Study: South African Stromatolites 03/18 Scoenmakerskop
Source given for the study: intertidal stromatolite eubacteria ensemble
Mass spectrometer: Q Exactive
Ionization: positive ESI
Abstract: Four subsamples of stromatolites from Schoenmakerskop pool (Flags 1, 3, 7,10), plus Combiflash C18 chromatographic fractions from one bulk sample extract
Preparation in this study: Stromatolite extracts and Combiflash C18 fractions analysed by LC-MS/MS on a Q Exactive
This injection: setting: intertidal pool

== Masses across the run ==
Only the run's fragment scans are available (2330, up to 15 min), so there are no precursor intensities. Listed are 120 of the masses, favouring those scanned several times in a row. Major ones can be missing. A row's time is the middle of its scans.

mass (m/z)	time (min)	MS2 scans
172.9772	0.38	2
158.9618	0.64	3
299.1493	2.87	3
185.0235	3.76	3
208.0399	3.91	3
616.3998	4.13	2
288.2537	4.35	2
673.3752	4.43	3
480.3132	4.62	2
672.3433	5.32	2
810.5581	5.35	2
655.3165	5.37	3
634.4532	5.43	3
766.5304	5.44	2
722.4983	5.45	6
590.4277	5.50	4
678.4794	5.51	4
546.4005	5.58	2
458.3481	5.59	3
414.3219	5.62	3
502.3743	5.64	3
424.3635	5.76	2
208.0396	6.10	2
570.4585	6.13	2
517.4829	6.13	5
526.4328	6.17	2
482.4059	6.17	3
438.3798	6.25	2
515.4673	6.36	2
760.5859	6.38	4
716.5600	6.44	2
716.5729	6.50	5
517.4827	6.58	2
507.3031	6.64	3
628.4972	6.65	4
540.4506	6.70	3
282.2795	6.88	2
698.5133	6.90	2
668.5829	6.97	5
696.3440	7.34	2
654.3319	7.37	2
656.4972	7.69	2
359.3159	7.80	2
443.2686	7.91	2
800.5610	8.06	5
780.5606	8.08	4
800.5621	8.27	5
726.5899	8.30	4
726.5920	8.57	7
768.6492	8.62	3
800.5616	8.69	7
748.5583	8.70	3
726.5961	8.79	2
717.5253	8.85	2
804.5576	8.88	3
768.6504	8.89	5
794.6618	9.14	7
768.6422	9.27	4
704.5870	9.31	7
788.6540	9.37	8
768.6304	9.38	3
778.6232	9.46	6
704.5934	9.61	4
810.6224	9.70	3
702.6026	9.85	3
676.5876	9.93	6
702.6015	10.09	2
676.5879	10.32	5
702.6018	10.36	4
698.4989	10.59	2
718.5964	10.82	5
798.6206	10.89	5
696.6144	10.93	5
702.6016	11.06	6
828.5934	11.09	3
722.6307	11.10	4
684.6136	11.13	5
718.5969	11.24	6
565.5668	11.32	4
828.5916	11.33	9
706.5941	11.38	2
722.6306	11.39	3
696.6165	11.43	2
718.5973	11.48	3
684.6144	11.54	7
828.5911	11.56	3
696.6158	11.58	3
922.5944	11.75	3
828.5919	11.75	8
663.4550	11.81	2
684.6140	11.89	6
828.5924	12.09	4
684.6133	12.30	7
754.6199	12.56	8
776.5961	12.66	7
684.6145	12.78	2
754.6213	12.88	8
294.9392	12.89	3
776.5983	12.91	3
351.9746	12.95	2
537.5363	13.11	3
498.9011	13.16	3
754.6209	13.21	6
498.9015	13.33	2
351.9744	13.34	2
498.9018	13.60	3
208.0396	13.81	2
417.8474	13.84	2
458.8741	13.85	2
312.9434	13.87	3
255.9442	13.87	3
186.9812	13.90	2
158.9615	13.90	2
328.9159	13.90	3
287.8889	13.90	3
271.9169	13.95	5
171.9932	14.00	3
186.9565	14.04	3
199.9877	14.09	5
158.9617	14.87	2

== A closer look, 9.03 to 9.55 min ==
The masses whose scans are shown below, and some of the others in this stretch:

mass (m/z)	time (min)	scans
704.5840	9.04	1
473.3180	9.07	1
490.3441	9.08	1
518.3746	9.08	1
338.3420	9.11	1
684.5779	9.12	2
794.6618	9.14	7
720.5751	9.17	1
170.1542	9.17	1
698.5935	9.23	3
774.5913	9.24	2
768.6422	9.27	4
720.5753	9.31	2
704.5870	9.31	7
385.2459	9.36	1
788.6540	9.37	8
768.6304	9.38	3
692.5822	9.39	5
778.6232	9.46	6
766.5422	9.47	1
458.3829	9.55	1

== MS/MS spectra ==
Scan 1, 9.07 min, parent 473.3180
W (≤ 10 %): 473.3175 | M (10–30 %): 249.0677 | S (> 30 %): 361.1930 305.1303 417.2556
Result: C29H46O3P+; most likely C29H45O3P as [M+H]+. No structure assigned. Estimated probability 0.93. Likely class: Benzene and substituted derivatives.
Assigned peaks: 249.0677 C13H14O3P+ | 305.1303 C17H22O3P+ | 361.1930 C21H30O3P+ | 417.2556 C25H38O3P+ | 473.3175 precursor
Ranked candidates for C29H45O3P [M+H]+: CC(C)(C)c1ccc(OP(C)(=O)Oc2ccc(C(C)(C)C)cc2C(C)(C)C)c(C(C)(C)C)c1, p=0.25 | bis(2,4-ditert-butylphenyl) methyl phosphite, COP(Oc1ccc(C(C)(C)C)cc1C(C)(C)C)Oc1ccc(C(C)(C)C)cc1C(C)(C)C, p=0.14 | Cc1cc(C(C)(C)C)c(OP(O)Oc2ccc(C(C)(C)C)cc2C(C)(C)C)c(C(C)(C)C)c1, p=0.11 | something else, p=0.50

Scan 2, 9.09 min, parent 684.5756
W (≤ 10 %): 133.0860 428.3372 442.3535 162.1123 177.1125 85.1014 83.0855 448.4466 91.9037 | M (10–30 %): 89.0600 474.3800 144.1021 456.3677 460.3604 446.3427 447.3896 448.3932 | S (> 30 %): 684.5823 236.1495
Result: [M+H]+ of DGTS 30:0, C40H77NO7 (rule-based lipid annotation).
Assigned peaks: 85.1014 C6H13+ | 144.1021 C7H14NO2+ | 162.1123 C7H16NO3+ | 236.1495 C10H22NO5+ | 428.3372 C24H46NO5+ | 442.3535 C25H48NO5+ | 448.3932 C29H52O3+• | 456.3677 C26H50NO5+ | 474.3800 C26H52NO6+ | 684.5823 precursor

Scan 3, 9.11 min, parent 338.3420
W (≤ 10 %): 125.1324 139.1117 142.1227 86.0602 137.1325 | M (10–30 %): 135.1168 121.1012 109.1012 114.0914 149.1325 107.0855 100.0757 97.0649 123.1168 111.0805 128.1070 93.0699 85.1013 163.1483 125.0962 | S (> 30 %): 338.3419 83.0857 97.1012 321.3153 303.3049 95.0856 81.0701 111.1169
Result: C22H44NO+; most likely C22H43NO as [M+H]+. No structure assigned. Estimated probability 0.97.
Assigned peaks: 81.0701 C6H9+ | 83.0857 C6H11+ | 85.1013 C6H13+ | 86.0602 C4H8NO+ | 93.0699 C7H9+ | 95.0856 C7H11+ | 97.0649 C6H9O+ | 97.1012 C7H13+ | 100.0757 C5H10NO+ | 107.0855 C8H11+ | 109.1012 C8H13+ | 111.0805 C7H11O+ | 111.1169 C8H15+ | 114.0914 C6H12NO+ | 121.1012 C9H13+ | 123.1168 C9H15+ | 125.0962 C8H13O+ | 125.1324 C9H17+ | 128.1070 C7H14NO+ | 135.1168 C10H15+ | 137.1325 C10H17+ | 139.1117 C9H15O+ | 142.1227 C8H16NO+ | 149.1325 C11H17+ | 163.1483 C12H19+ | 303.3049 C22H39+ | 321.3153 C22H41O+ | 338.3419 precursor

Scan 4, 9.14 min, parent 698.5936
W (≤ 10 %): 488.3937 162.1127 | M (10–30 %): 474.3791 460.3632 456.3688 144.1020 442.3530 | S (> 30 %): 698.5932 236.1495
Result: Level 3: DGTS 31:0 | C41H79NO7 | [M+H]+.
Assigned peaks: 144.1020 C7H14NO2+ | 162.1127 C7H16NO3+ | 236.1495 C10H22NO5+ | 442.3530 C25H48NO5+ | 456.3688 C26H50NO5+ | 460.3632 C25H50NO6+ | 474.3791 C26H52NO6+ | 488.3937 C27H54NO6+ | 698.5932 precursor

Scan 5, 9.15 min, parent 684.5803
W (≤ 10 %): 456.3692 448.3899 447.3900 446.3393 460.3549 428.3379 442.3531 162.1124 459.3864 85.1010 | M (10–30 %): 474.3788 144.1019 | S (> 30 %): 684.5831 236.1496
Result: DGTS or DGTA betaine lipid; DGTS 30:0; C40H77NO7; [M+H]+.
Assigned peaks: 144.1019 C7H14NO2+ | 162.1124 C7H16NO3+ | 236.1496 C10H22NO5+ | 428.3379 C24H46NO5+ | 442.3531 C25H48NO5+ | 448.3899 C29H52O3+• | 456.3692 C26H50NO5+ | 474.3788 C26H52NO6+ | 684.5831 precursor

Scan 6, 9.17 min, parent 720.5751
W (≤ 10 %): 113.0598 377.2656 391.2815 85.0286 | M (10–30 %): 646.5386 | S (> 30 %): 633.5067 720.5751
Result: Best ion formula, uncertain: C41H79NNaO7+.
Assigned peaks: 113.0598 C6H9O2+ | 377.2656 C21H38NaO4+ | 391.2815 C22H40NaO4+ | 633.5067 C37H70NaO6+ | 646.5386 C38H73NNaO5+ | 720.5751 precursor

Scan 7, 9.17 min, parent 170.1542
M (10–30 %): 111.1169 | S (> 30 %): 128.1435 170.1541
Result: C10H20NO+; most likely C10H19NO as [M+H]+. No structure assigned. Estimated probability 0.92.
Assigned peaks: 111.1169 C8H15+ | 128.1435 C8H18N+ | 170.1541 precursor

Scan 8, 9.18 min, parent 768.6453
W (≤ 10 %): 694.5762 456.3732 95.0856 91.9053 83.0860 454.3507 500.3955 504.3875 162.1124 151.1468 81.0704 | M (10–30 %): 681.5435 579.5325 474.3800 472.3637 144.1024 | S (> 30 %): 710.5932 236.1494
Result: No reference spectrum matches. No formula scored well. By mass alone: 144.1024 C7H14NO2+, 95.0856 C7H11+, 83.0860 C6H11+.

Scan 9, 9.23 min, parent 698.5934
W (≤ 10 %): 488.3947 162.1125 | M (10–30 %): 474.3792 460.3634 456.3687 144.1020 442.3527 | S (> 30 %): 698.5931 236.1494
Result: Fragments are those of a DGTS or DGTA betaine lipid. Mass fits DGTS 31:0, C41H79NO7, as [M+H]+.
Assigned peaks: 144.1020 C7H14NO2+ | 162.1125 C7H16NO3+ | 236.1494 C10H22NO5+ | 442.3527 C25H48NO5+ | 456.3687 C26H50NO5+ | 460.3634 C25H50NO6+ | 474.3792 C26H52NO6+ | 488.3947 C27H54NO6+ | 698.5931 precursor

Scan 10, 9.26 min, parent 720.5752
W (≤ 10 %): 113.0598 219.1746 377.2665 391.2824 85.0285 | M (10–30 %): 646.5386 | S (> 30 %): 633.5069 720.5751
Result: Best ion formula, uncertain: C41H79NNaO7+.
Assigned peaks: 85.0285 C4H5O2+ | 113.0598 C6H9O2+ | 219.1746 C15H23O+ | 377.2665 C21H38NaO4+ | 391.2824 C22H40NaO4+ | 633.5069 C37H70NaO6+ | 646.5386 C38H73NNaO5+ | 720.5751 precursor

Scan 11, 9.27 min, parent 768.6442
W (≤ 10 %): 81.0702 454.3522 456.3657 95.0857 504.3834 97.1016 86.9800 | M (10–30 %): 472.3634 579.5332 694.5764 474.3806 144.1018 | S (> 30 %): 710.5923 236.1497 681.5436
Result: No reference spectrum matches. No formula scored well. By mass alone: 144.1018 C7H14NO2+, 97.1016 C7H13+, 95.0857 C7H11+, 81.0702 C6H9+.

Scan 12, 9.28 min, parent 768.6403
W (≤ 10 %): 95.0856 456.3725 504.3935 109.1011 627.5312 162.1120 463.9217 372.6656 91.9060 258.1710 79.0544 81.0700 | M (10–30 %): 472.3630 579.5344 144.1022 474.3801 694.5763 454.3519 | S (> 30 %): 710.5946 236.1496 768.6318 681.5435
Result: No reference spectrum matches. No formula scored well. By mass alone: 144.1022 C7H14NO2+, 109.1011 C8H13+, 95.0856 C7H11+.

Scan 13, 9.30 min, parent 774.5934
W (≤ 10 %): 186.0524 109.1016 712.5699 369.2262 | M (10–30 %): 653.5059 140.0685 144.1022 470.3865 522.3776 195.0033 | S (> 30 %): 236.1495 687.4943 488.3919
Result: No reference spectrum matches. No formula scored well. By mass alone: 144.1022 C7H14NO2+, 109.1016 C8H13+.

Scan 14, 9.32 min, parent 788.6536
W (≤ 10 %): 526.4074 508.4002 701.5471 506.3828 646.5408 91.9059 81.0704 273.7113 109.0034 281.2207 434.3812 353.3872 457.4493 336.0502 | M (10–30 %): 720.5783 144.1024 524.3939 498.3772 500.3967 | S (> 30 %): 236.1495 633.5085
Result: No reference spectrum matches. No formula scored well. By mass alone: 144.1024 C7H14NO2+, 81.0704 C6H9+.

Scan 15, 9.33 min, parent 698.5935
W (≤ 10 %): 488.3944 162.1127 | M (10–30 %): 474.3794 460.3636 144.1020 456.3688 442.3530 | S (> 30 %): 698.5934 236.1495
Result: Lipid: DGTS 31:0 (C41H79NO7, [M+H]+). Sum composition; the individual chains are not resolved.
Assigned peaks: 144.1020 C7H14NO2+ | 162.1127 C7H16NO3+ | 236.1495 C10H22NO5+ | 442.3530 C25H48NO5+ | 456.3688 C26H50NO5+ | 460.3636 C25H50NO6+ | 474.3794 C26H52NO6+ | 488.3944 C27H54NO6+ | 698.5934 precursor

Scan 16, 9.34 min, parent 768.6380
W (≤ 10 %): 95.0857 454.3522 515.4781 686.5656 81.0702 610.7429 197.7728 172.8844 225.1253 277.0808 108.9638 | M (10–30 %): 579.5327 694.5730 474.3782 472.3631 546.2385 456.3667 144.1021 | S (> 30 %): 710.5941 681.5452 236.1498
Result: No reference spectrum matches. No formula scored well. By mass alone: 144.1021 C7H14NO2+, 95.0857 C7H11+, 81.0702 C6H9+.

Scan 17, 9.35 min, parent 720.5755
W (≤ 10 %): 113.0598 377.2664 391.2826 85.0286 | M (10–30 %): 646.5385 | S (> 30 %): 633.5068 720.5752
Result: Best ion formula, uncertain: C41H79NNaO7+.
Assigned peaks: 113.0598 C6H9O2+ | 377.2664 C21H38NaO4+ | 391.2826 C22H40NaO4+ | 633.5068 C37H70NaO6+ | 646.5385 C38H73NNaO5+ | 720.5752 precursor

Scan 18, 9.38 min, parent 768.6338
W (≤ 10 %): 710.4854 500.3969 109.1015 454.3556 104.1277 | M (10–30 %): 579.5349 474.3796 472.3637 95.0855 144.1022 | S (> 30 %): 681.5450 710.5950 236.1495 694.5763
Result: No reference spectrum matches. No formula scored well. By mass alone: 144.1022 C7H14NO2+, 109.1015 C8H13+, 95.0855 C7H11+.

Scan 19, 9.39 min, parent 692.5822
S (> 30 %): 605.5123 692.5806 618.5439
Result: Best ion formula, uncertain: C40H79NNaO6+. Another ion of the same compound would help confirm this. Estimated probability 0.83.

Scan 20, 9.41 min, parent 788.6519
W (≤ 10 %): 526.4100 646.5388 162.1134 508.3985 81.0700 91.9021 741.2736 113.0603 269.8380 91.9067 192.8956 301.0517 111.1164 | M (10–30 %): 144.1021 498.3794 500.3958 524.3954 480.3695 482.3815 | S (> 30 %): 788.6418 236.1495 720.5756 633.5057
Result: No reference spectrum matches. No formula scored well. By mass alone: 162.1134 C7H16NO3+, 144.1021 C7H14NO2+, 81.0700 C6H9+.

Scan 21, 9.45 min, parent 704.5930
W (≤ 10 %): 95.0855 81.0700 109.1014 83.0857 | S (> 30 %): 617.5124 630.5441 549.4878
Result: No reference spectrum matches. No formula scored well. By mass alone: 95.0855 C7H11+, 81.0700 C6H9+.

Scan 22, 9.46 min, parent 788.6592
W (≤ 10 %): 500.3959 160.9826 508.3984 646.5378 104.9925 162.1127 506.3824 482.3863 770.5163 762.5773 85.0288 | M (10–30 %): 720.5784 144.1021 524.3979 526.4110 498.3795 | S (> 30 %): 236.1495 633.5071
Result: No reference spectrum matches. No formula scored well. By mass alone: 162.1127 C7H16NO3+, 144.1021 C7H14NO2+.

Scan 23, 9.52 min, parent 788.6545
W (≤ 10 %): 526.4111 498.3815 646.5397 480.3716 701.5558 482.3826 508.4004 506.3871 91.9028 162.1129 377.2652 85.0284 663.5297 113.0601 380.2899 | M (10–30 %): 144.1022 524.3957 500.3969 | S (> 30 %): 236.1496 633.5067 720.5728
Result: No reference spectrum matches. No formula scored well. By mass alone: 162.1129 C7H16NO3+, 144.1022 C7H14NO2+.

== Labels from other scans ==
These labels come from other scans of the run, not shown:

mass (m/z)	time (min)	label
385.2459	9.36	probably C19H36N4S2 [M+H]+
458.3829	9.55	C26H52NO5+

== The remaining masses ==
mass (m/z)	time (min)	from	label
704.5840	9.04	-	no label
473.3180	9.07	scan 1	probably C29H45O3P [M+H]+
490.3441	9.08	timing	probably [M+NH4]+ of the molecule that gives 473.3180 (C29H45O3P)
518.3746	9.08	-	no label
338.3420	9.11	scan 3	probably C22H43NO [M+H]+
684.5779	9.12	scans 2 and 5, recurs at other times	DGTS 30:0, C40H77NO7 [M+H]+ (perhaps background, or a peak's tail)
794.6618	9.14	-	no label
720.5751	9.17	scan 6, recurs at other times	tentatively C41H79NNaO7+ (perhaps background, or a peak's tail)
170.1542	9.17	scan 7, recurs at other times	probably C10H19NO [M+H]+ (perhaps background, or a peak's tail)
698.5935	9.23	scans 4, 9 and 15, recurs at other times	DGTS 31:0, C41H79NO7 [M+H]+ (perhaps background, or a peak's tail)
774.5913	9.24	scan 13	no label
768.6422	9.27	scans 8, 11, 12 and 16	no label
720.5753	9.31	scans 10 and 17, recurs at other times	tentatively C41H79NNaO7+ (perhaps background, or a peak's tail)
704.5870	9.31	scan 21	no label
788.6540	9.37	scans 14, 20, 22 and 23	no label
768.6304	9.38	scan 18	no label
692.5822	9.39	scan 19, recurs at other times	tentatively C40H79NNaO6+ (perhaps background, or a peak's tail)
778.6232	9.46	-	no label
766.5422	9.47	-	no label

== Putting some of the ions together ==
- At 9.07 min, 2 masses probably come from one molecule, C29H45O3P: 473.3180 [M+H]+ and 490.3441 [M+NH4]+.